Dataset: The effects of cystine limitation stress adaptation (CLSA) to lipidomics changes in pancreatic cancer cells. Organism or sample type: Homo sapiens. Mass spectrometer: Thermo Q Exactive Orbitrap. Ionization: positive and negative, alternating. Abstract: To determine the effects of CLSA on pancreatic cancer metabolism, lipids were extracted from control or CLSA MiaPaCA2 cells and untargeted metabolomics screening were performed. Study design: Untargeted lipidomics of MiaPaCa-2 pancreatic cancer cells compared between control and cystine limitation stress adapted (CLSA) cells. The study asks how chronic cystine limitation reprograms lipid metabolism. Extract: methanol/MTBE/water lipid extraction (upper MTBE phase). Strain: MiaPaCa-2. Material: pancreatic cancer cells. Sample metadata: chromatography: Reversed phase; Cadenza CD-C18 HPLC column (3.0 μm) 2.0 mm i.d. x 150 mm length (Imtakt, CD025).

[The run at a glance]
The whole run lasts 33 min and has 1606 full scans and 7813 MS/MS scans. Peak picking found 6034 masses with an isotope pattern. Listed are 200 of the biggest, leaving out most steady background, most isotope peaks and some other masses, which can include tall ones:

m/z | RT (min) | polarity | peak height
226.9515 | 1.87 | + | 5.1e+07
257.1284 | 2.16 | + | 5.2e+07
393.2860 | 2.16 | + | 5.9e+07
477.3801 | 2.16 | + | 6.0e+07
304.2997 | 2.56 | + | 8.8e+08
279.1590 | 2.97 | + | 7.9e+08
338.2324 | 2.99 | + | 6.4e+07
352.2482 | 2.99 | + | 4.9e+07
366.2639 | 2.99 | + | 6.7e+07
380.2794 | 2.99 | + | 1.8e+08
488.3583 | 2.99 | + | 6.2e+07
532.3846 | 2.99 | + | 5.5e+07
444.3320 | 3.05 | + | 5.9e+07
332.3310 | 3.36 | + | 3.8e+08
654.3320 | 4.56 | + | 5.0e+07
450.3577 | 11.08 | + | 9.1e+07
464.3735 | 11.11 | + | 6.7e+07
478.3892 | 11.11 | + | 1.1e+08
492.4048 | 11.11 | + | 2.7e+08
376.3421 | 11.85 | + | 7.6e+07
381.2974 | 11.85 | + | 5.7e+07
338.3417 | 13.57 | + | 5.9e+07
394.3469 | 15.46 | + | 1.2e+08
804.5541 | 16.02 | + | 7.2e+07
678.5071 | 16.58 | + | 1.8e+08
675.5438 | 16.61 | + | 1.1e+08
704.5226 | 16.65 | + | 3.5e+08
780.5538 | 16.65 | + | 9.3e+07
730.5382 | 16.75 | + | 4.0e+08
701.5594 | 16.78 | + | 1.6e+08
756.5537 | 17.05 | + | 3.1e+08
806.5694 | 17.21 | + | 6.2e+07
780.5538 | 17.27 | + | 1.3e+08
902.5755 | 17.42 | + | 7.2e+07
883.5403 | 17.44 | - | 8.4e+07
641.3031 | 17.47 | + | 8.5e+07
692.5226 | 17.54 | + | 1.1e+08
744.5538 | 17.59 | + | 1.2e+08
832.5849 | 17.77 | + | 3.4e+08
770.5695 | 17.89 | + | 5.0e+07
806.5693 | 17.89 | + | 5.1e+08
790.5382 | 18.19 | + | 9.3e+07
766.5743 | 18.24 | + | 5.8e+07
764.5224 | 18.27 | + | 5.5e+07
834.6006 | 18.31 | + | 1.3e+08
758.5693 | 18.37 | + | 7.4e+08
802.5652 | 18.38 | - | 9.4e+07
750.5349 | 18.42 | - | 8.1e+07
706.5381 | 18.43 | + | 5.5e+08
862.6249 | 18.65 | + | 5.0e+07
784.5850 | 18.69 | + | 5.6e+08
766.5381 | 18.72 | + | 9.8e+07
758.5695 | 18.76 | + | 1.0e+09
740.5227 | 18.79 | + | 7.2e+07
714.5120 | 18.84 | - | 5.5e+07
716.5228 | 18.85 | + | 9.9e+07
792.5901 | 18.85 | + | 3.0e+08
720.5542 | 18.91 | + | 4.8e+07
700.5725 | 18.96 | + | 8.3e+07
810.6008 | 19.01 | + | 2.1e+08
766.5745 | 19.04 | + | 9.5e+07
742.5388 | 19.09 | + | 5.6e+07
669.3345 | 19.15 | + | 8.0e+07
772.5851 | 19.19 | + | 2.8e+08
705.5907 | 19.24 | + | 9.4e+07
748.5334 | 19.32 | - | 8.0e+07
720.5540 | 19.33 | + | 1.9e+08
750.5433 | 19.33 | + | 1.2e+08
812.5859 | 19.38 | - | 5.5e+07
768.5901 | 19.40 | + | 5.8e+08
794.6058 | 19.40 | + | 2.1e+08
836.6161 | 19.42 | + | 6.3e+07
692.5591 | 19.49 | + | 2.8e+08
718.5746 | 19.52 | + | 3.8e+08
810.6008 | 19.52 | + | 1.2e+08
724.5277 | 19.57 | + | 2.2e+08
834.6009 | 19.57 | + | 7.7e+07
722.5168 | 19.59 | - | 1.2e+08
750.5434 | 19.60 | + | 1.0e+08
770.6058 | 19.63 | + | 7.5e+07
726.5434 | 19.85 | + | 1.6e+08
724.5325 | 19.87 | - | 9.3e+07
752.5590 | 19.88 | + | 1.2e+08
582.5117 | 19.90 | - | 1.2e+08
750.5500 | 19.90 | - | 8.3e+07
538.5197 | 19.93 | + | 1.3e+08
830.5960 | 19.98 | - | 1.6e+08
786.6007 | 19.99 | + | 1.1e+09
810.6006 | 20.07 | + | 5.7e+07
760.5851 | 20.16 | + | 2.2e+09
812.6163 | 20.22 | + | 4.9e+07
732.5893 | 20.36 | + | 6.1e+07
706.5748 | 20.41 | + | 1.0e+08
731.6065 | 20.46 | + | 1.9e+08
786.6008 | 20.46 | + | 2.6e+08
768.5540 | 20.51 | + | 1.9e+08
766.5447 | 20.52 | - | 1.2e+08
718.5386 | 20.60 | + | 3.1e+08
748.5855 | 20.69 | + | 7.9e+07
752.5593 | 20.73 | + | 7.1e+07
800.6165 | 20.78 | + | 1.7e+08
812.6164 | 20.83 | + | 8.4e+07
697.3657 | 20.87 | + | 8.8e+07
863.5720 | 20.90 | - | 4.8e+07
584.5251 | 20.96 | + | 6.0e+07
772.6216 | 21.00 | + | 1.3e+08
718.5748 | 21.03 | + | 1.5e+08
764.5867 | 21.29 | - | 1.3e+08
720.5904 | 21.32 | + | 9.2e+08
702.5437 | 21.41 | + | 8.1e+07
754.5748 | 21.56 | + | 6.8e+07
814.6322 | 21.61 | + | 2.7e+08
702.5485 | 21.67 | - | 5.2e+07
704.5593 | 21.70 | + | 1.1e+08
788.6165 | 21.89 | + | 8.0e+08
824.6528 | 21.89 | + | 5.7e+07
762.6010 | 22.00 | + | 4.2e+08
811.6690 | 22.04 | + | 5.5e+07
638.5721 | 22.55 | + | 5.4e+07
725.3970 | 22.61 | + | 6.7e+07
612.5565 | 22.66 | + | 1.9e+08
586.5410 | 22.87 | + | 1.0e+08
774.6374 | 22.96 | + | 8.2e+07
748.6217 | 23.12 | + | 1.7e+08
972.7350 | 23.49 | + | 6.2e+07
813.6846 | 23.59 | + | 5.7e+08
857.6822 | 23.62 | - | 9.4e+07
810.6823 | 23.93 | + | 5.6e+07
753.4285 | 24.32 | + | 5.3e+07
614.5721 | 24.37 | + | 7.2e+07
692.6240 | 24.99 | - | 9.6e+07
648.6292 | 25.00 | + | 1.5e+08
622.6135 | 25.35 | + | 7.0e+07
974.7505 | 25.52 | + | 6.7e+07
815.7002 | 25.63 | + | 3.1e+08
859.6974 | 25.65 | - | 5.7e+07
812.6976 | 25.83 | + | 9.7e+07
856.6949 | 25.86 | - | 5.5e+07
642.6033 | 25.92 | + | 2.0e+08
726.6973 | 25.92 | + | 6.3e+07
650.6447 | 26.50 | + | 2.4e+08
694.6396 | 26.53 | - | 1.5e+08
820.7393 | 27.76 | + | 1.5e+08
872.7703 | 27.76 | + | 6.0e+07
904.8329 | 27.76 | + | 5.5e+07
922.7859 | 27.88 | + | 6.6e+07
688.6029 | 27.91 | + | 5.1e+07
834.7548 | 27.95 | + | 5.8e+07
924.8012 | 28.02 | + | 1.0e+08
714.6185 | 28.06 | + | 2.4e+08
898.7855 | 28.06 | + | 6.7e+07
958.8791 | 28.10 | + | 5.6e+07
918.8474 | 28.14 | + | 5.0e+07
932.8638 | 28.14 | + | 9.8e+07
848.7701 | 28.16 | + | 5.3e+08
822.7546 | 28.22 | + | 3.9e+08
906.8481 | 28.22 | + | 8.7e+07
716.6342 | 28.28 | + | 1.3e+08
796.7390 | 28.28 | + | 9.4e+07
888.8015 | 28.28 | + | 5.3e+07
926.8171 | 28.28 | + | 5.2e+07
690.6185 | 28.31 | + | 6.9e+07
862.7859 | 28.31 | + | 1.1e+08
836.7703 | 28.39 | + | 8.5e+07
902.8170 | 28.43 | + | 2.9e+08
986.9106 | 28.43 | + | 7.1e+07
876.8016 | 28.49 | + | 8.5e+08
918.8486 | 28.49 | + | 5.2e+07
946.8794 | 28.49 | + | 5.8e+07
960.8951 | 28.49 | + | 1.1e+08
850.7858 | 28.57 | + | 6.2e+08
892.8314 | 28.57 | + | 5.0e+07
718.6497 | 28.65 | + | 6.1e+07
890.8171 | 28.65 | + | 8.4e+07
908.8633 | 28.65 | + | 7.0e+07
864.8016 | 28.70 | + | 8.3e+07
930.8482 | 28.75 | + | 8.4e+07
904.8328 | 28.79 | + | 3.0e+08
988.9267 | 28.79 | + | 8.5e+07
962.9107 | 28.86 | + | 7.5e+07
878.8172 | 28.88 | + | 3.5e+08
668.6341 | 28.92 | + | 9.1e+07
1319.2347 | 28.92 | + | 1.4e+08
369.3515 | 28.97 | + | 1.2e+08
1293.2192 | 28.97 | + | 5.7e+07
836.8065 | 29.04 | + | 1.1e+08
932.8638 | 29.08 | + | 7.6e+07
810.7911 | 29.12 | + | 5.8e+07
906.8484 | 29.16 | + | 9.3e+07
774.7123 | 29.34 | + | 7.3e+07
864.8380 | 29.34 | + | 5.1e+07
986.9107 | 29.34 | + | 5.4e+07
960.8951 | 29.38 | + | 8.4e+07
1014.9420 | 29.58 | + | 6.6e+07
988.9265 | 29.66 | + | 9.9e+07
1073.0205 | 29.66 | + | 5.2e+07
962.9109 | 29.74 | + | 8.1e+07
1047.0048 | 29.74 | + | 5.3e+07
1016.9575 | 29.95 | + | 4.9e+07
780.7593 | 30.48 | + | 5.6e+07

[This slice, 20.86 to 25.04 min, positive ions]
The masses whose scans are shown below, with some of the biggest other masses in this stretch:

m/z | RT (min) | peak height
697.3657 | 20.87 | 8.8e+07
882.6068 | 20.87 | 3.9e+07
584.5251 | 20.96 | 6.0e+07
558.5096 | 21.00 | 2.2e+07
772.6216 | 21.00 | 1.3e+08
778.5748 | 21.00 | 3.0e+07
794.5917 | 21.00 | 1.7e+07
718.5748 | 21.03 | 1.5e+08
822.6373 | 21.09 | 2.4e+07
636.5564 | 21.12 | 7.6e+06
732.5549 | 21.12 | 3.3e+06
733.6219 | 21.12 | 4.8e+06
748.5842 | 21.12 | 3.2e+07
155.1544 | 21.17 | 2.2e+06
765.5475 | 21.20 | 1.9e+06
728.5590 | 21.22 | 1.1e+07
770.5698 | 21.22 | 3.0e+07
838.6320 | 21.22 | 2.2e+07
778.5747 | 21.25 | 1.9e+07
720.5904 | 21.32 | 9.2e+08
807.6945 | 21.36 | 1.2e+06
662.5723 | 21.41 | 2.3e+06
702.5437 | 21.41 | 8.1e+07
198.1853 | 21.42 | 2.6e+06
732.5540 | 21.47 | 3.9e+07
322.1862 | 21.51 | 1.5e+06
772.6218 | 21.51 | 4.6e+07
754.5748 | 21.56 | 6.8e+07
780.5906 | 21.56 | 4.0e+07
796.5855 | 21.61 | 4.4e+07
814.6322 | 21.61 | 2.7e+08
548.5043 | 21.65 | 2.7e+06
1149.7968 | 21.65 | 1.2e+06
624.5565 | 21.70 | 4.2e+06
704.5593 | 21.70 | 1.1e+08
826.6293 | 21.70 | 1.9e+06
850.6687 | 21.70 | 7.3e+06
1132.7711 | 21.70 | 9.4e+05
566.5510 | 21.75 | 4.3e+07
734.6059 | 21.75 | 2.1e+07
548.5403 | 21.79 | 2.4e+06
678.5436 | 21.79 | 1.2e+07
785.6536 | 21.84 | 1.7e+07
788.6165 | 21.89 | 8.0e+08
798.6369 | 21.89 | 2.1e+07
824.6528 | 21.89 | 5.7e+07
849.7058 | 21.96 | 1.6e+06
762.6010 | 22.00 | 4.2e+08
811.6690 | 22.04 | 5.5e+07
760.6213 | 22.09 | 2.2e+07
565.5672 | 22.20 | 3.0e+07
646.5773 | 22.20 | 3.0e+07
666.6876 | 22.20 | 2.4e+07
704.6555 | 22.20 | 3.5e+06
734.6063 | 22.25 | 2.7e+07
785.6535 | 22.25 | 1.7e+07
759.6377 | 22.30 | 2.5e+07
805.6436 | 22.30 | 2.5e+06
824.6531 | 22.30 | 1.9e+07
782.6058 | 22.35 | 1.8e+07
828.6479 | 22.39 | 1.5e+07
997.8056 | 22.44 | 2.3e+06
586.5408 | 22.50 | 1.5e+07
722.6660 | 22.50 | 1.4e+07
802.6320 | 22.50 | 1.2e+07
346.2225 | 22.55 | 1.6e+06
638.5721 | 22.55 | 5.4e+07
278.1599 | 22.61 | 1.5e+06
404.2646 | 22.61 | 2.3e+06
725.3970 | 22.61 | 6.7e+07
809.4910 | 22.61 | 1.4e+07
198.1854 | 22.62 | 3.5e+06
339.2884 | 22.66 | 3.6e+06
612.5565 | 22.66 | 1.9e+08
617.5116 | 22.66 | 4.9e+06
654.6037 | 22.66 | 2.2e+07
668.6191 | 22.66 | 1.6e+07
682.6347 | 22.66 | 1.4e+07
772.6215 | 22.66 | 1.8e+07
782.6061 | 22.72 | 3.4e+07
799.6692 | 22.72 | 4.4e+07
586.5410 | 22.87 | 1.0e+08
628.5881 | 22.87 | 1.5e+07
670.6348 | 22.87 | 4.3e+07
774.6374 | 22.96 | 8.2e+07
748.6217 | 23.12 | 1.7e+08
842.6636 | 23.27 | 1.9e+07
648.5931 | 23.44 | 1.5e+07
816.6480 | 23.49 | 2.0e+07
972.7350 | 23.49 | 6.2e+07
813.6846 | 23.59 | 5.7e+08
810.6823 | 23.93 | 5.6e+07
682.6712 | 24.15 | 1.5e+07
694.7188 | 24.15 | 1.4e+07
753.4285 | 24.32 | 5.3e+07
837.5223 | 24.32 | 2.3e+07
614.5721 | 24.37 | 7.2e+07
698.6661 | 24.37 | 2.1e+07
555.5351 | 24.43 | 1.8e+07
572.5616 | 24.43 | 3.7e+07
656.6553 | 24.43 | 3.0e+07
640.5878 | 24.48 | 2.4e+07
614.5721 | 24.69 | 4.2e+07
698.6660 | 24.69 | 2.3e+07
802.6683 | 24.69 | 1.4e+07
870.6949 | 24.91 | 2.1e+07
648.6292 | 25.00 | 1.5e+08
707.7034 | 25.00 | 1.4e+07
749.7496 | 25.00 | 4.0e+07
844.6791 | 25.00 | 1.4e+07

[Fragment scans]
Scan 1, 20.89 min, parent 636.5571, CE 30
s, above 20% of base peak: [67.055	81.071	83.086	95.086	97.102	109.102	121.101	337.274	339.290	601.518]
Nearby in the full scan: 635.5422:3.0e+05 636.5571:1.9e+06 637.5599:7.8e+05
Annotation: diacylglycerol; DG 18:1_18:2; C39H70O5; [M+NH4]+.
Peak assignments:
- 67.055 C5H7+
- 81.071 C6H9+
- 83.086 C6H11+
- 95.086 C7H11+
- 97.102 C7H13+
- 109.102 C8H13+
- 121.101 C9H13+
- 337.274 C21H37O3+
- 339.290 C21H39O3+
- 601.518 C39H69O4+

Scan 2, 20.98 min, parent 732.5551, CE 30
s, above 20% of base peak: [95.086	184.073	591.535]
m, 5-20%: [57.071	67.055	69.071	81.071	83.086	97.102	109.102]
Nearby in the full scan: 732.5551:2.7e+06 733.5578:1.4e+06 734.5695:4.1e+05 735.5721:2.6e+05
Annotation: Composition C40H79NO8P+; not identified further. Class: Glycerophospholipids.
Peak assignments:
- 57.071 C4H9+
- 67.055 C5H7+
- 69.071 C5H9+
- 81.071 C6H9+
- 83.086 C6H11+
- 95.086 C7H11+
- 97.102 C7H13+
- 109.102 C8H13+
- 184.073 C5H15NO4P+
- 591.535 C38H71O4+

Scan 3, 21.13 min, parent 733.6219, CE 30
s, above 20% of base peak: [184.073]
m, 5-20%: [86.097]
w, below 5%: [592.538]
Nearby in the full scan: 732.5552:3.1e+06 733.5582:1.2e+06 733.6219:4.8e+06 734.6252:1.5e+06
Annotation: sphingomyelin; SM 36:0;O2; C41H85N2O6P; [M+H]+. Sum composition; the individual chains are not resolved.
Peak assignments:
- 86.097 C5H12N+
- 184.073 C5H15NO4P+

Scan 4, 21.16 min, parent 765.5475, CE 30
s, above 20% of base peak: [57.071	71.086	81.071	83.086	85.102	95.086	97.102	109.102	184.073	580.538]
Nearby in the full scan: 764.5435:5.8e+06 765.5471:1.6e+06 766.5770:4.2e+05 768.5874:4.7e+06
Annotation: Composition C40H79NO10P+; not identified further. The selected precursor is its M+1 isotope peak.

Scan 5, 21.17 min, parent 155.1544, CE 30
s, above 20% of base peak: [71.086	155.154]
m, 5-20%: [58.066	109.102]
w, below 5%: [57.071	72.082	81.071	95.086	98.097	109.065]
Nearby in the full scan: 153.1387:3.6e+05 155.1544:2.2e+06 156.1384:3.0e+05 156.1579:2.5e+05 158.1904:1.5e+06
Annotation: Composition C9H19N2+; not identified further.
Peak assignments:
- 57.071 C4H9+
- 58.066 C3H8N+
- 71.086 C5H11+
- 72.082 C4H10N+
- 81.071 C6H9+
- 95.086 C7H11+
- 98.097 C6H12N+
- 109.102 C8H13+
- 155.154 C9H19N2+ precursor

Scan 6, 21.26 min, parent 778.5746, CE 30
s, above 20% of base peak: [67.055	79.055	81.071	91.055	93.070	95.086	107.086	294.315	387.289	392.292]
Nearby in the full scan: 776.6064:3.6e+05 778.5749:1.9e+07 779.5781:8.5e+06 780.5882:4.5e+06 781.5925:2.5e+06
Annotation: C45H81NO7P+; most likely C45H80NO7P as [M+H]+. No structure assigned. Class: Glycerophospholipids.
Peak assignments:
- 67.055 C5H7+
- 79.055 C6H7+
- 81.071 C6H9+
- 91.055 C7H7+
- 93.070 C7H9+
- 95.086 C7H11+
- 107.086 C8H11+
- 294.315 C20H40N+
- 387.289 C25H39O3+
- 392.292 C20H43NO4P+

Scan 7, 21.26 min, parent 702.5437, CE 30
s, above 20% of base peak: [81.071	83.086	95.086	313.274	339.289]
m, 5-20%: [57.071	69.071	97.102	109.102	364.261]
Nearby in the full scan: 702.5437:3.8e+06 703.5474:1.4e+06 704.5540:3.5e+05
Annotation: Composition C39H77NO7P+; not identified further.
Peak assignments:
- 57.071 C4H9+
- 69.071 C5H9+
- 81.071 C6H9+
- 83.086 C6H11+
- 95.086 C7H11+
- 97.102 C7H13+
- 109.102 C8H13+
- 313.274 C19H37O3+
- 339.289 C21H39O3+
- 364.261 C18H39NO4P+

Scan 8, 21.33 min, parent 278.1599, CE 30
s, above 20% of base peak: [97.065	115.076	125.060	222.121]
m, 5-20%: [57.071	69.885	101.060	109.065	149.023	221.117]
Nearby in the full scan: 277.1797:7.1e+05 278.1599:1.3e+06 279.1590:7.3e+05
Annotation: C12H24NO6+; most likely C12H20O6 as [M+NH4]+. No structure assigned.
Peak assignments:
- 57.071 C4H9+
- 97.065 C6H9O+
- 101.060 C5H9O2+
- 109.065 C7H9O+
- 115.076 C6H11O2+
- 125.060 C7H9O2+
- 149.023 C8H5O3+

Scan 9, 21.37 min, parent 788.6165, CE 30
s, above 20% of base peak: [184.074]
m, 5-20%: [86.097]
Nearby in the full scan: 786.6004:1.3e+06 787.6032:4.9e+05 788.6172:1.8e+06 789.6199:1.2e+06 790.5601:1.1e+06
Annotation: [M+H]+ of PC 36:1, C44H86NO8P.
Peak assignments:
- 86.097 C5H12N+
- 184.074 C5H15NO4P+

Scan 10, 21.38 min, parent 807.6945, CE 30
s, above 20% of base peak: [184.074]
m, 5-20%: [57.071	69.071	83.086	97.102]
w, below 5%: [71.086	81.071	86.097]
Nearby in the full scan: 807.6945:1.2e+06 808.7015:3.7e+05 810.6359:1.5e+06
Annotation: Ion formula probably C45H96N2O7P+.
Peak assignments:
- 57.071 C4H9+
- 69.071 C5H9+
- 71.086 C5H11+
- 81.071 C6H9+
- 83.086 C6H11+
- 97.102 C7H13+
- 184.074 C5H15NO4P+

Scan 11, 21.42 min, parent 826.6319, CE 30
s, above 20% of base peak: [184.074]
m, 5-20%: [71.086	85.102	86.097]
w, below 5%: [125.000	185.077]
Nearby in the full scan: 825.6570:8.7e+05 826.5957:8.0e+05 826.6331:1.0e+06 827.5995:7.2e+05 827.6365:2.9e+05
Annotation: Ion formula probably C47H89NO8P+.
Peak assignments:
- 71.086 C5H11+
- 85.102 C6H13+
- 86.097 C5H12N+
- 184.074 C5H15NO4P+

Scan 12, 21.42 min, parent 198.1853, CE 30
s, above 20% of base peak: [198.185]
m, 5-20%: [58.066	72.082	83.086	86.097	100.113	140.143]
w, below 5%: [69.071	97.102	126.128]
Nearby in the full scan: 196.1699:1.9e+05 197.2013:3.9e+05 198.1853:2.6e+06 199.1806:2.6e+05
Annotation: C12H24NO+; most likely C12H23NO as [M+H]+. No structure assigned.
Peak assignments:
- 58.066 C3H8N+
- 69.071 C5H9+
- 72.082 C4H10N+
- 83.086 C6H11+
- 86.097 C5H12N+
- 97.102 C7H13+
- 100.113 C6H14N+
- 126.128 C8H16N+
- 140.143 C9H18N+
- 198.185 C12H24NO+ precursor

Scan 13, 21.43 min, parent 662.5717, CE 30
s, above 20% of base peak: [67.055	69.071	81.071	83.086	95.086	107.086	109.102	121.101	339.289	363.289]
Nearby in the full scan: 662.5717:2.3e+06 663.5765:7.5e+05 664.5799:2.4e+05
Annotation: Composition C41H76NO5+; not identified further. Class: Glycerolipids.
Peak assignments:
- 67.055 C5H7+
- 69.071 C5H9+
- 81.071 C6H9+
- 83.086 C6H11+
- 95.086 C7H11+
- 107.086 C8H11+
- 109.102 C8H13+
- 121.101 C9H13+
- 339.289 C21H39O3+
- 363.289 C23H39O3+

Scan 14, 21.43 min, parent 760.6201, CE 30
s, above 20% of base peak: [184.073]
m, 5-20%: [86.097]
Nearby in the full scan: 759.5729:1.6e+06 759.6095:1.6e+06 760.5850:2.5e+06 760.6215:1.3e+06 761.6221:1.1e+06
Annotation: [M+H]+ of PC O-35:1, C43H86NO7P.
Peak assignments:
- 86.097 C5H12N+
- 184.073 C5H15NO4P+

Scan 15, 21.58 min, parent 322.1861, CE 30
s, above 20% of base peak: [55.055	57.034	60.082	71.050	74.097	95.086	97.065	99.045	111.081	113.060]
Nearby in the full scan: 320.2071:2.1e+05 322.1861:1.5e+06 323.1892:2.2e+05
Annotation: Ion formula probably C14H28NO7+.
Peak assignments:
- 55.055 C4H7+
- 57.034 C3H5O+
- 71.050 C4H7O+
- 95.086 C7H11+
- 97.065 C6H9O+
- 99.045 C5H7O2+
- 111.081 C7H11O+
- 113.060 C6H9O2+

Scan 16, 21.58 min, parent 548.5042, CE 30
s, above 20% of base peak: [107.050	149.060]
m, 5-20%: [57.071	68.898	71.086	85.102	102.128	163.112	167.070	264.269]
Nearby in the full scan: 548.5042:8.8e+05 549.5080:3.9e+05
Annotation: Likely Irganox 1076, CCCCCCCCCCCCCCCCCCOC(=O)CCc1cc(C(C)(C)C)c(O)c(C(C)(C)C)c1 or a close isomer (C35H62O3, [M+NH4]+).
Peak assignments:
- 57.071 C4H9+
- 71.086 C5H11+
- 85.102 C6H13+
- 107.050 C7H7O+
- 149.060 C9H9O2+
- 163.112 C11H15O+
- 167.070 C9H11O3+
- 264.269 C18H34N+
Possible structures for C35H62O3 [M+NH4]+ (probability):
- Irganox 1076, CCCCCCCCCCCCCCCCCCOC(=O)CCc1cc(C(C)(C)C)c(O)c(C(C)(C)C)c1 (39%)
- other (61%)

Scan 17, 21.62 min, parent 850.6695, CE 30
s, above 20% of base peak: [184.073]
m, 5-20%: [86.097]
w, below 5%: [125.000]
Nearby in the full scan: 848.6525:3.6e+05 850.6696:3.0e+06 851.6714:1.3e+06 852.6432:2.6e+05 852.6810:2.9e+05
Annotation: ether phosphatidylcholine; PC O-42:5; C50H92NO7P; [M+H]+.
Peak assignments:
- 86.097 C5H12N+
- 184.073 C5H15NO4P+

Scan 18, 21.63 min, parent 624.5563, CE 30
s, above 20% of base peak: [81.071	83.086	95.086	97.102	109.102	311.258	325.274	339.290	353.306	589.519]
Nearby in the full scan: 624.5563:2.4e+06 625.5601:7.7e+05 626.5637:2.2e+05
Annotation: [M+NH4]+ of DG 35:2, C38H70O5 (rule-based lipid annotation).
Peak assignments:
- 81.071 C6H9+
- 83.086 C6H11+
- 95.086 C7H11+
- 97.102 C7H13+
- 109.102 C8H13+
- 311.258 C19H35O3+
- 325.274 C20H37O3+
- 339.290 C21H39O3+
- 353.306 C22H41O3+
- 589.519 C38H69O4+

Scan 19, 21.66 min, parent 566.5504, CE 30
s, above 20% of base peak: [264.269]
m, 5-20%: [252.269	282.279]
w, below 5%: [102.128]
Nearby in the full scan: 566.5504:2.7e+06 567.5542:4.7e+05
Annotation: [M+H]+ of Cer 18:1;O2/18:0, C36H71NO3 (rule-based lipid annotation). Double-bond positions are not determined.
Peak assignments:
- 252.269 C17H34N+
- 264.269 C18H34N+
- 282.279 C18H36NO+

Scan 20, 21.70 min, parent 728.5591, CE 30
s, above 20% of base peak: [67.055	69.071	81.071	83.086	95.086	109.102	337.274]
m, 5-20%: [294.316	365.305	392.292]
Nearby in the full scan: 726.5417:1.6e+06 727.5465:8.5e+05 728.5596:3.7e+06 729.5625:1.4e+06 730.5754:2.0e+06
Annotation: Composition C41H79NO7P+; not identified further. Class: Glycerophospholipids.
Peak assignments:
- 67.055 C5H7+
- 69.071 C5H9+
- 81.071 C6H9+
- 83.086 C6H11+
- 95.086 C7H11+
- 109.102 C8H13+
- 294.316 C20H40N+
- 337.274 C21H37O3+
- 365.305 C23H41O3+
- 392.292 C20H43NO4P+

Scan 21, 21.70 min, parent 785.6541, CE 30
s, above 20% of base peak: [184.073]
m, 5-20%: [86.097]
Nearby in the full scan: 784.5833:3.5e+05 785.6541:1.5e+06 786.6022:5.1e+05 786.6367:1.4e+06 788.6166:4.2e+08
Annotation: [M+H]+ of SM 40:2;O2, C45H89N2O6P (rule-based lipid annotation).
Peak assignments:
- 86.097 C5H12N+
- 184.073 C5H15NO4P+

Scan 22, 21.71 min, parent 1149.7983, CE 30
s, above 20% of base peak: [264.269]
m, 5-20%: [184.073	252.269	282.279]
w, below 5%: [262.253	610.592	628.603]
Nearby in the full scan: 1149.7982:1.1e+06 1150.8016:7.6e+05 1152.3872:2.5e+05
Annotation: Tentatively CCCCCCCC=CCC=CCCCCCCCCCCCC(=O)NC(COC1OC(CO)C(OC2OC(CO)C(OC3OC(CO)C(O)C(O)C3O)C(O)C2O)C(O)C1O)C(O)C=CCCCCCCCCCCCCC or a related isomer (C60H109NO18, [M+NH4]+).
Peak assignments:
- 252.269 C17H34N+
- 262.253 C18H32N+
- 264.269 C18H34N+
- 282.279 C18H36NO+
Possible structures (probability):
- CCCCCCCC=CCC=CCCCCCCCCCCCC(=O)NC(COC1OC(CO)C(OC2OC(CO)C(OC3OC(CO)C(O)C(O)C3O)C(O)C2O)C(O)C1O)C(O)C=CCCCCCCCCCCCCC as [M+NH4]+ (38%)
- GA2 d18:1/22:0, CCCCCCCCCCCCCC=CC(O)C(COC1OC(CO)C(OC2OC(CO)C(OC3OC(CO)C(O)C(O)C3NC(C)=O)C(O)C2O)C(O)C1O)NC(=O)CCCCCCCCCCCCCCCCCCCCC as [M+H]+ (4%)
- CCCCCCCCCCCCCC=CC(O)C(COC1OC(CO)C(OC2OC(CO)C(O)C(OC3OC(CO)C(O)C(O)C3NC(C)=O)C2O)C(O)C1O)NC(=O)CCCCCCCCCCCCCCCCCCCCC as [M+H]+ (3%)
- other (55%)

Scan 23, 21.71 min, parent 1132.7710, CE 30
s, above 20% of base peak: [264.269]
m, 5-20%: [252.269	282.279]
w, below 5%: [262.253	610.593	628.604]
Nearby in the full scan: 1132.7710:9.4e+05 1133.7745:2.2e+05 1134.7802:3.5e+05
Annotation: Ion formula probably C60H110NO18+. This ion alone may not settle the call.
Peak assignments:
- 252.269 C17H34N+
- 262.253 C18H32N+
- 264.269 C18H34N+
- 282.279 C18H36NO+

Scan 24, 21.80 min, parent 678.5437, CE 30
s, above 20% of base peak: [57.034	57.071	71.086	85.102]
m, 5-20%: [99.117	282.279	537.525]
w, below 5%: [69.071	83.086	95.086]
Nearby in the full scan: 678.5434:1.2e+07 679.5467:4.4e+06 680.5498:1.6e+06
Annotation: Composition C37H77NO7P+; not identified further. Class: Glycerophospholipids.
Peak assignments:
- 57.034 C3H5O+
- 57.071 C4H9+
- 71.086 C5H11+
- 85.102 C6H13+
- 99.117 C7H15+
- 282.279 C18H36NO+
- 537.525 C35H69O3+

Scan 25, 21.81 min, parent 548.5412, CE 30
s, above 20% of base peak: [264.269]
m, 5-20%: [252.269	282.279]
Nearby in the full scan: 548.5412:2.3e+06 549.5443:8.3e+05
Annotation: Fragments are those of a ceramide. Mass fits Cer 18:1;O2/18:0, C36H71NO3, as [M+H-H2O]+.
Peak assignments:
- 252.269 C17H34N+
- 264.269 C18H34N+
- 282.279 C18H36NO+

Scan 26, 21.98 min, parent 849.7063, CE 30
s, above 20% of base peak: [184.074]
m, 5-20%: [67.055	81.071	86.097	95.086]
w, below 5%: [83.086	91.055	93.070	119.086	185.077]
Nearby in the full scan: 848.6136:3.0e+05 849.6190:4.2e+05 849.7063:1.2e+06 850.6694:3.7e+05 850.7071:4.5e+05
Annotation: Small ions: 95.086 C7H11+, 86.097 C5H12N+, 81.071 C6H9+. No formula scored well. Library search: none.

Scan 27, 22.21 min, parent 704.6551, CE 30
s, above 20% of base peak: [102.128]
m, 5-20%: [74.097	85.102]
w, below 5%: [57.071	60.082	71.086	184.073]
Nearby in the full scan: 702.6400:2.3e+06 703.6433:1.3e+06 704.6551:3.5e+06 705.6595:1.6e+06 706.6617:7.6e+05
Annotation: Small ions: 102.128 C6H16N+, 85.102 C6H13+, 74.097 C4H12N+. Candidate ion formulas, none certain: C45H86NO4+ 0.89. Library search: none.

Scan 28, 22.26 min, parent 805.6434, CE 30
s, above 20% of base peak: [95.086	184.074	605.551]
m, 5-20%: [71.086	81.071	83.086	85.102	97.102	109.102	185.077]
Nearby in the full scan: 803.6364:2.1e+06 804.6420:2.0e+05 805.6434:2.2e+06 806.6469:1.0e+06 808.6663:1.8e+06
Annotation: C44H90N2O8P+; most likely C44H86NO8P as [M+NH4]+. No structure assigned. Class: Glycerophospholipids.
Peak assignments:
- 71.086 C5H11+
- 81.071 C6H9+
- 83.086 C6H11+
- 85.102 C6H13+
- 95.086 C7H11+
- 97.102 C7H13+
- 109.102 C8H13+
- 184.074 C5H15NO4P+
- 605.551 C39H73O4+

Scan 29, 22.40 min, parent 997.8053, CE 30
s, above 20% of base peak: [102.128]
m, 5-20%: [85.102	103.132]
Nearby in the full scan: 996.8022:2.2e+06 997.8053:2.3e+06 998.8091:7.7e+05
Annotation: Composition C65H106NO6+; not identified further. The selected precursor is its M+1 isotope peak.

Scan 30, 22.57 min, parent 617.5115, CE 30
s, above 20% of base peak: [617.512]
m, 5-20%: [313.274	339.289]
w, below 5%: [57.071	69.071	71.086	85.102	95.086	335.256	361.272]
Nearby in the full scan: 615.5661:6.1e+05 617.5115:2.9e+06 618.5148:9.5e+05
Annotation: Ion formula probably C37H70NaO5+.
Peak assignments:
- 57.071 C4H9+
- 69.071 C5H9+
- 71.086 C5H11+
- 85.102 C6H13+
- 95.086 C7H11+
- 313.274 C19H37O3+
- 335.256 C19H36NaO3+
- 339.289 C21H39O3+
- 361.272 C21H38NaO3+
- 617.512 C37H70NaO5+ precursor

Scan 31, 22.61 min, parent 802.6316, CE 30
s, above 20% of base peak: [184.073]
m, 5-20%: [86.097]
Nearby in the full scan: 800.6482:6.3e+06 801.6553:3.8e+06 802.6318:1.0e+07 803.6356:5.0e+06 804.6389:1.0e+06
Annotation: Lipid: PC 37:1 (C45H88NO8P, [M+H]+).
Peak assignments:
- 86.097 C5H12N+
- 184.073 C5H15NO4P+

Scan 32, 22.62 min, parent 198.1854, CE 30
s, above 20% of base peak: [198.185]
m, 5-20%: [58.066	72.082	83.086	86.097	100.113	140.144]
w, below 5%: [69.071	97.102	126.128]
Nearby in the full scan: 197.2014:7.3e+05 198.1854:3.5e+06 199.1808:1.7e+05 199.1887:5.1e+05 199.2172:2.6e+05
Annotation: C12H24NO+; most likely C12H23NO as [M+H]+. No structure assigned.
Peak assignments:
- 58.066 C3H8N+
- 69.071 C5H9+
- 72.082 C4H10N+
- 83.086 C6H11+
- 86.097 C5H12N+
- 97.102 C7H13+
- 100.113 C6H14N+
- 126.128 C8H16N+
- 140.144 C9H18N+
- 198.185 C12H24NO+ precursor

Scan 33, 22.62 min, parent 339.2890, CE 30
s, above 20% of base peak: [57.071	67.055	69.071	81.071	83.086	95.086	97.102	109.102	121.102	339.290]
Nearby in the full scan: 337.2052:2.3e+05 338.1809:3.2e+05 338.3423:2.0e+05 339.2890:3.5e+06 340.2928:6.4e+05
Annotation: Appears at about the same time as scan 30, whose fragments include this mass, so it may be a piece formed before the scan. From this scan alone: Composition C21H39O3+; not identified further. Class: Glycerolipids. Possibly formed in the source.
Peak assignments:
- 57.071 C4H9+
- 67.055 C5H7+
- 69.071 C5H9+
- 81.071 C6H9+
- 83.086 C6H11+
- 95.086 C7H11+
- 97.102 C7H13+
- 109.102 C8H13+
- 121.102 C9H13+
- 339.290 C21H39O3+ precursor

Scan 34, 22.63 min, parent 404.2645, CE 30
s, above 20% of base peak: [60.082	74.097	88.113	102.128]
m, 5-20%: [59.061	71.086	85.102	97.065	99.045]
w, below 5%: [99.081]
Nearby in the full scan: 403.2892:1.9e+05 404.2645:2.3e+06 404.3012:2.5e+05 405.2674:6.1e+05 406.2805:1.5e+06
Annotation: Small ions: 102.128 C6H16N+, 99.045 C5H7O2+, 97.065 C6H9O+, 88.113 C5H14N+, 85.102 C6H13+, 74.097 C4H12N+, 71.086 C5H11+. No formula scored well. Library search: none.

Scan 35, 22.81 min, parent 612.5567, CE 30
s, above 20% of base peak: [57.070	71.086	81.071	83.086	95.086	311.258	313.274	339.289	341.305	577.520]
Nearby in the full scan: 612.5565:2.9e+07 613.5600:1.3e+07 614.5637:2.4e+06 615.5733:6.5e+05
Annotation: diacylglycerol; DG 34:1; C37H70O5; [M+NH4]+.
Peak assignments:
- 57.070 C4H9+
- 71.086 C5H11+
- 81.071 C6H9+
- 83.086 C6H11+
- 95.086 C7H11+
- 311.258 C19H35O3+
- 313.274 C19H37O3+
- 339.289 C21H39O3+
- 341.305 C21H41O3+
- 577.520 C37H69O4+

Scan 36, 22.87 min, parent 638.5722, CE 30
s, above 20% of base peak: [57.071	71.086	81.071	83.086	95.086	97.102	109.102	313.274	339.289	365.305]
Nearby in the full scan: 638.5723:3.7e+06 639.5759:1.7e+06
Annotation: Composition C39H76NO5+; not identified further. Class: Glycerolipids.
Peak assignments:
- 57.071 C4H9+
- 71.086 C5H11+
- 81.071 C6H9+
- 83.086 C6H11+
- 95.086 C7H11+
- 97.102 C7H13+
- 109.102 C8H13+
- 313.274 C19H37O3+
- 339.289 C21H39O3+
- 365.305 C23H41O3+

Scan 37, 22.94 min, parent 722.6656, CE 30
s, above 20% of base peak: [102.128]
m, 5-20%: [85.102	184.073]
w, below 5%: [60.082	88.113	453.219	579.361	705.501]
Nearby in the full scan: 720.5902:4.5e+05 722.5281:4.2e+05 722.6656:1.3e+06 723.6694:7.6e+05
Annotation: Small ions: 102.128 C6H16N+, 85.102 C6H13+. Candidate ion formulas, none certain: C45H88NO5+ 0.81. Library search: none.

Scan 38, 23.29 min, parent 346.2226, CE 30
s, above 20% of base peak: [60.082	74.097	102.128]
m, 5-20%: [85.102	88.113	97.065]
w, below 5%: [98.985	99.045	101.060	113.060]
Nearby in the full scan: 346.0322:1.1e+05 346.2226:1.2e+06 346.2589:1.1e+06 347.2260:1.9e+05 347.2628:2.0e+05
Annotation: Ion formula probably C17H32NO6+.
Peak assignments:
- 85.102 C6H13+
- 97.065 C6H9O+
- 99.045 C5H7O2+
- 113.060 C6H9O2+

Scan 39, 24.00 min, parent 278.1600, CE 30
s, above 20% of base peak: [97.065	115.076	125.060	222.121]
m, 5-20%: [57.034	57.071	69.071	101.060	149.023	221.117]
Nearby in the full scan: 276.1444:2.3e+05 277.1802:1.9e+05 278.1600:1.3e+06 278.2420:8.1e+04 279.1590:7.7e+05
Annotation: C12H24NO6+; most likely C12H20O6 as [M+NH4]+. No structure assigned.
Peak assignments:
- 57.034 C3H5O+
- 57.071 C4H9+
- 69.071 C5H9+
- 97.065 C6H9O+
- 101.060 C5H9O2+
- 115.076 C6H11O2+
- 125.060 C7H9O2+
- 149.023 C8H5O3+

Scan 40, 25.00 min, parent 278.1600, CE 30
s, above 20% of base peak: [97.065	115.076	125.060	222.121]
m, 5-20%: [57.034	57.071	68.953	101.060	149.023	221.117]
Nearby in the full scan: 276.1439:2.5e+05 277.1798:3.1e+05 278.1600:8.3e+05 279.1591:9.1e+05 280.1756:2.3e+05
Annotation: C12H24NO6+; most likely C12H20O6 as [M+NH4]+. No structure assigned.
Peak assignments:
- 57.034 C3H5O+
- 57.071 C4H9+
- 97.065 C6H9O+
- 101.060 C5H9O2+
- 115.076 C6H11O2+
- 125.060 C7H9O2+
- 149.023 C8H5O3+

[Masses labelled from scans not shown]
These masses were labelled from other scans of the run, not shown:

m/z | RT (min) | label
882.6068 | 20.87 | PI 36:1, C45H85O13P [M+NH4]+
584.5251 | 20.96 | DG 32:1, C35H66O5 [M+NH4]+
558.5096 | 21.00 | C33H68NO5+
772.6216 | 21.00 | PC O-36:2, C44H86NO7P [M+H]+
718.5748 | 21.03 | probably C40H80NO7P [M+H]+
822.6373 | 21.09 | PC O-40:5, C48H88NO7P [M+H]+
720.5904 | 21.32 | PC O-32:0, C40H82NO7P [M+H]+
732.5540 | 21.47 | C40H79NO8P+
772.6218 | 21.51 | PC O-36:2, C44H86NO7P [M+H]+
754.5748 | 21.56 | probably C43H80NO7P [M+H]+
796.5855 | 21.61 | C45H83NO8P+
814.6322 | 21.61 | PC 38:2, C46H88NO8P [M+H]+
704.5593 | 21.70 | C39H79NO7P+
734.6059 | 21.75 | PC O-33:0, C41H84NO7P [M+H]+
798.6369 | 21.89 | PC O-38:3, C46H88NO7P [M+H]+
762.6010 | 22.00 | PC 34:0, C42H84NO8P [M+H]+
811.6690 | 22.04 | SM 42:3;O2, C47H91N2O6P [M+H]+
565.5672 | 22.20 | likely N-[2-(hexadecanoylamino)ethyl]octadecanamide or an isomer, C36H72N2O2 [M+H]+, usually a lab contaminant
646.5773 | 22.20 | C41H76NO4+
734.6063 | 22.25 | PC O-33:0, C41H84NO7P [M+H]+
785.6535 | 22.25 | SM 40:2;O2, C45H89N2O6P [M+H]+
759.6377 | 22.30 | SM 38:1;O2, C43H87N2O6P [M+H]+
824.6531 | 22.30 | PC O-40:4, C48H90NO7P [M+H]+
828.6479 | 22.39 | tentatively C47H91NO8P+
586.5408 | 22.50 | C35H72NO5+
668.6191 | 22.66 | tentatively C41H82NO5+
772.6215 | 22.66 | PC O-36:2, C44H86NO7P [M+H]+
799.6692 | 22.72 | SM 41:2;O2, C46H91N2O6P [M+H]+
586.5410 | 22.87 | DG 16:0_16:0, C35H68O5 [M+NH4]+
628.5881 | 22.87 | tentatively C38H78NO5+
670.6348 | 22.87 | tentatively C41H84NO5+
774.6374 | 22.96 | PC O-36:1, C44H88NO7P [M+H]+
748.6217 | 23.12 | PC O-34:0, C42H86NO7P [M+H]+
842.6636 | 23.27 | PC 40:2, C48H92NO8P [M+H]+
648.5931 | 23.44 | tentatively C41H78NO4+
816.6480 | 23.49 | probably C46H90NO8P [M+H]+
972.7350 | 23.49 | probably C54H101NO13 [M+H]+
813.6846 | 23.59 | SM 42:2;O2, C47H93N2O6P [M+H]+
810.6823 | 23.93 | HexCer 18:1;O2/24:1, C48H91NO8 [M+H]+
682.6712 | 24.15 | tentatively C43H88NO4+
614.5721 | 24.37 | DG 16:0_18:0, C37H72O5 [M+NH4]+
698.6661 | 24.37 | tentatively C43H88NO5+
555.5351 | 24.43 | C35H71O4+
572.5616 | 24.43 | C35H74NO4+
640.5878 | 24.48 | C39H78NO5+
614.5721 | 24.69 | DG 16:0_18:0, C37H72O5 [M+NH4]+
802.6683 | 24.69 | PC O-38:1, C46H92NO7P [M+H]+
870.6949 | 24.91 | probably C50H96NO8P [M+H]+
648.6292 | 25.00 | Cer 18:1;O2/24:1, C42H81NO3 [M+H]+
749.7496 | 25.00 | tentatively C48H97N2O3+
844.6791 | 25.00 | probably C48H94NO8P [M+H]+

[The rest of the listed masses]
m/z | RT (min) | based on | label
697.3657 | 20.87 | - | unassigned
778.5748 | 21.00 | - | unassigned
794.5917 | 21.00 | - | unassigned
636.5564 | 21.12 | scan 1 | DG 18:1_18:2, C39H70O5 [M+NH4]+
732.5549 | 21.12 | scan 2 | C40H79NO8P+
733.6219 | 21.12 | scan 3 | SM 36:0;O2, C41H85N2O6P [M+H]+
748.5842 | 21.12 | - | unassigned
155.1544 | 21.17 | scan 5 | C9H19N2+
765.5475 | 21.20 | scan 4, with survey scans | probably an isotope peak of 764.5434
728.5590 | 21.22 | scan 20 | C41H79NO7P+
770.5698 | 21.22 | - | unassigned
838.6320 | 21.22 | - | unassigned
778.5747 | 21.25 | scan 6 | probably C45H80NO7P [M+H]+
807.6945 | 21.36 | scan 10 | tentatively C45H96N2O7P+
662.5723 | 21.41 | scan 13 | C41H76NO5+
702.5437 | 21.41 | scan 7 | C39H77NO7P+
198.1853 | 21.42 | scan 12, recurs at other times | probably C12H23NO [M+H]+ (perhaps background, or a peak's tail)
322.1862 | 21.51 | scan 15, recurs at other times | tentatively C14H28NO7+ (perhaps background, or a peak's tail)
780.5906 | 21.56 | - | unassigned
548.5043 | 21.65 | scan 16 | likely Irganox 1076 or an isomer, C35H62O3 [M+NH4]+, usually a lab contaminant
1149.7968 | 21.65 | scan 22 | tentatively CCCCCCCC=CCC=CCCCCCCCCCCCC(=O)NC(COC1OC(CO)C(OC2OC(CO)C(OC3OC(CO)C(O)C(O)C3O)C(O)C2O)C(O)C1O)C(O)C=CCCCCCCCCCCCCC or an isomer, C60H109NO18 [M+NH4]+
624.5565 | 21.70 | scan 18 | DG 35:2, C38H70O5 [M+NH4]+
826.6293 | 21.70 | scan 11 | tentatively C47H89NO8P+
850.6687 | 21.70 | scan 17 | PC O-42:5, C50H92NO7P [M+H]+
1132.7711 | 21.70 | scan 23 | tentatively C60H110NO18+
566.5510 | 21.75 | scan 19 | Cer 18:1;O2/18:0, C36H71NO3 [M+H]+
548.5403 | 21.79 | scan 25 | Cer 18:1;O2/18:0, C36H71NO3 [M+H-H2O]+
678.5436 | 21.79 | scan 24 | C37H77NO7P+
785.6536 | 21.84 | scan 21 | SM 40:2;O2, C45H89N2O6P [M+H]+
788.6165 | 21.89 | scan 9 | PC 36:1, C44H86NO8P [M+H]+
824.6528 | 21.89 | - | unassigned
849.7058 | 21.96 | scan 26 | unassigned
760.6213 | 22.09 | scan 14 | PC O-35:1, C43H86NO7P [M+H]+
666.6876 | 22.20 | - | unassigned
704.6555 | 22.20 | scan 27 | unassigned
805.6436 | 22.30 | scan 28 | probably C44H86NO8P [M+NH4]+
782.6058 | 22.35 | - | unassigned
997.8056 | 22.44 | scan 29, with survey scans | probably an isotope peak of 996.8020
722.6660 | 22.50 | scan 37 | unassigned
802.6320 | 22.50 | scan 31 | PC 37:1, C45H88NO8P [M+H]+
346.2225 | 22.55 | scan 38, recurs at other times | tentatively C17H32NO6+ (perhaps background, or a peak's tail)
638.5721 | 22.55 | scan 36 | C39H76NO5+
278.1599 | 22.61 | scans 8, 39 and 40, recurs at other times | probably C12H20O6 [M+NH4]+ (perhaps background, or a peak's tail)
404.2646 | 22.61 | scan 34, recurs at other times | unassigned (perhaps background, or a peak's tail)
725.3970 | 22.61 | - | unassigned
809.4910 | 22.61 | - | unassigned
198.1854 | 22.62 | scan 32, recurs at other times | probably C12H23NO [M+H]+ (perhaps background, or a peak's tail)
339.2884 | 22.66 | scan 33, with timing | C21H39O3+, probably an in-source fragment of the molecule that gives 612.5565 (DG 34:1)
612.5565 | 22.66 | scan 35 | DG 34:1, C37H70O5 [M+NH4]+
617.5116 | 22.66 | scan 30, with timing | probably [M+Na]+ of the molecule that gives 612.5565 (DG 34:1)
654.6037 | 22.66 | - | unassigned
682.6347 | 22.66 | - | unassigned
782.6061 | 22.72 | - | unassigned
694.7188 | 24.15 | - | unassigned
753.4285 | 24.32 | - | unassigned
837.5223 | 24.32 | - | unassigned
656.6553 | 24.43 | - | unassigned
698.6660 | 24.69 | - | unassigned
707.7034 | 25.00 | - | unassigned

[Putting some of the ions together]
- At 22.66 min, 3 masses probably come from one molecule, DG 34:1 (C37H70O5): 612.5565 [M+NH4]+, 617.5116 [M+Na]+ and 339.2884 fragment.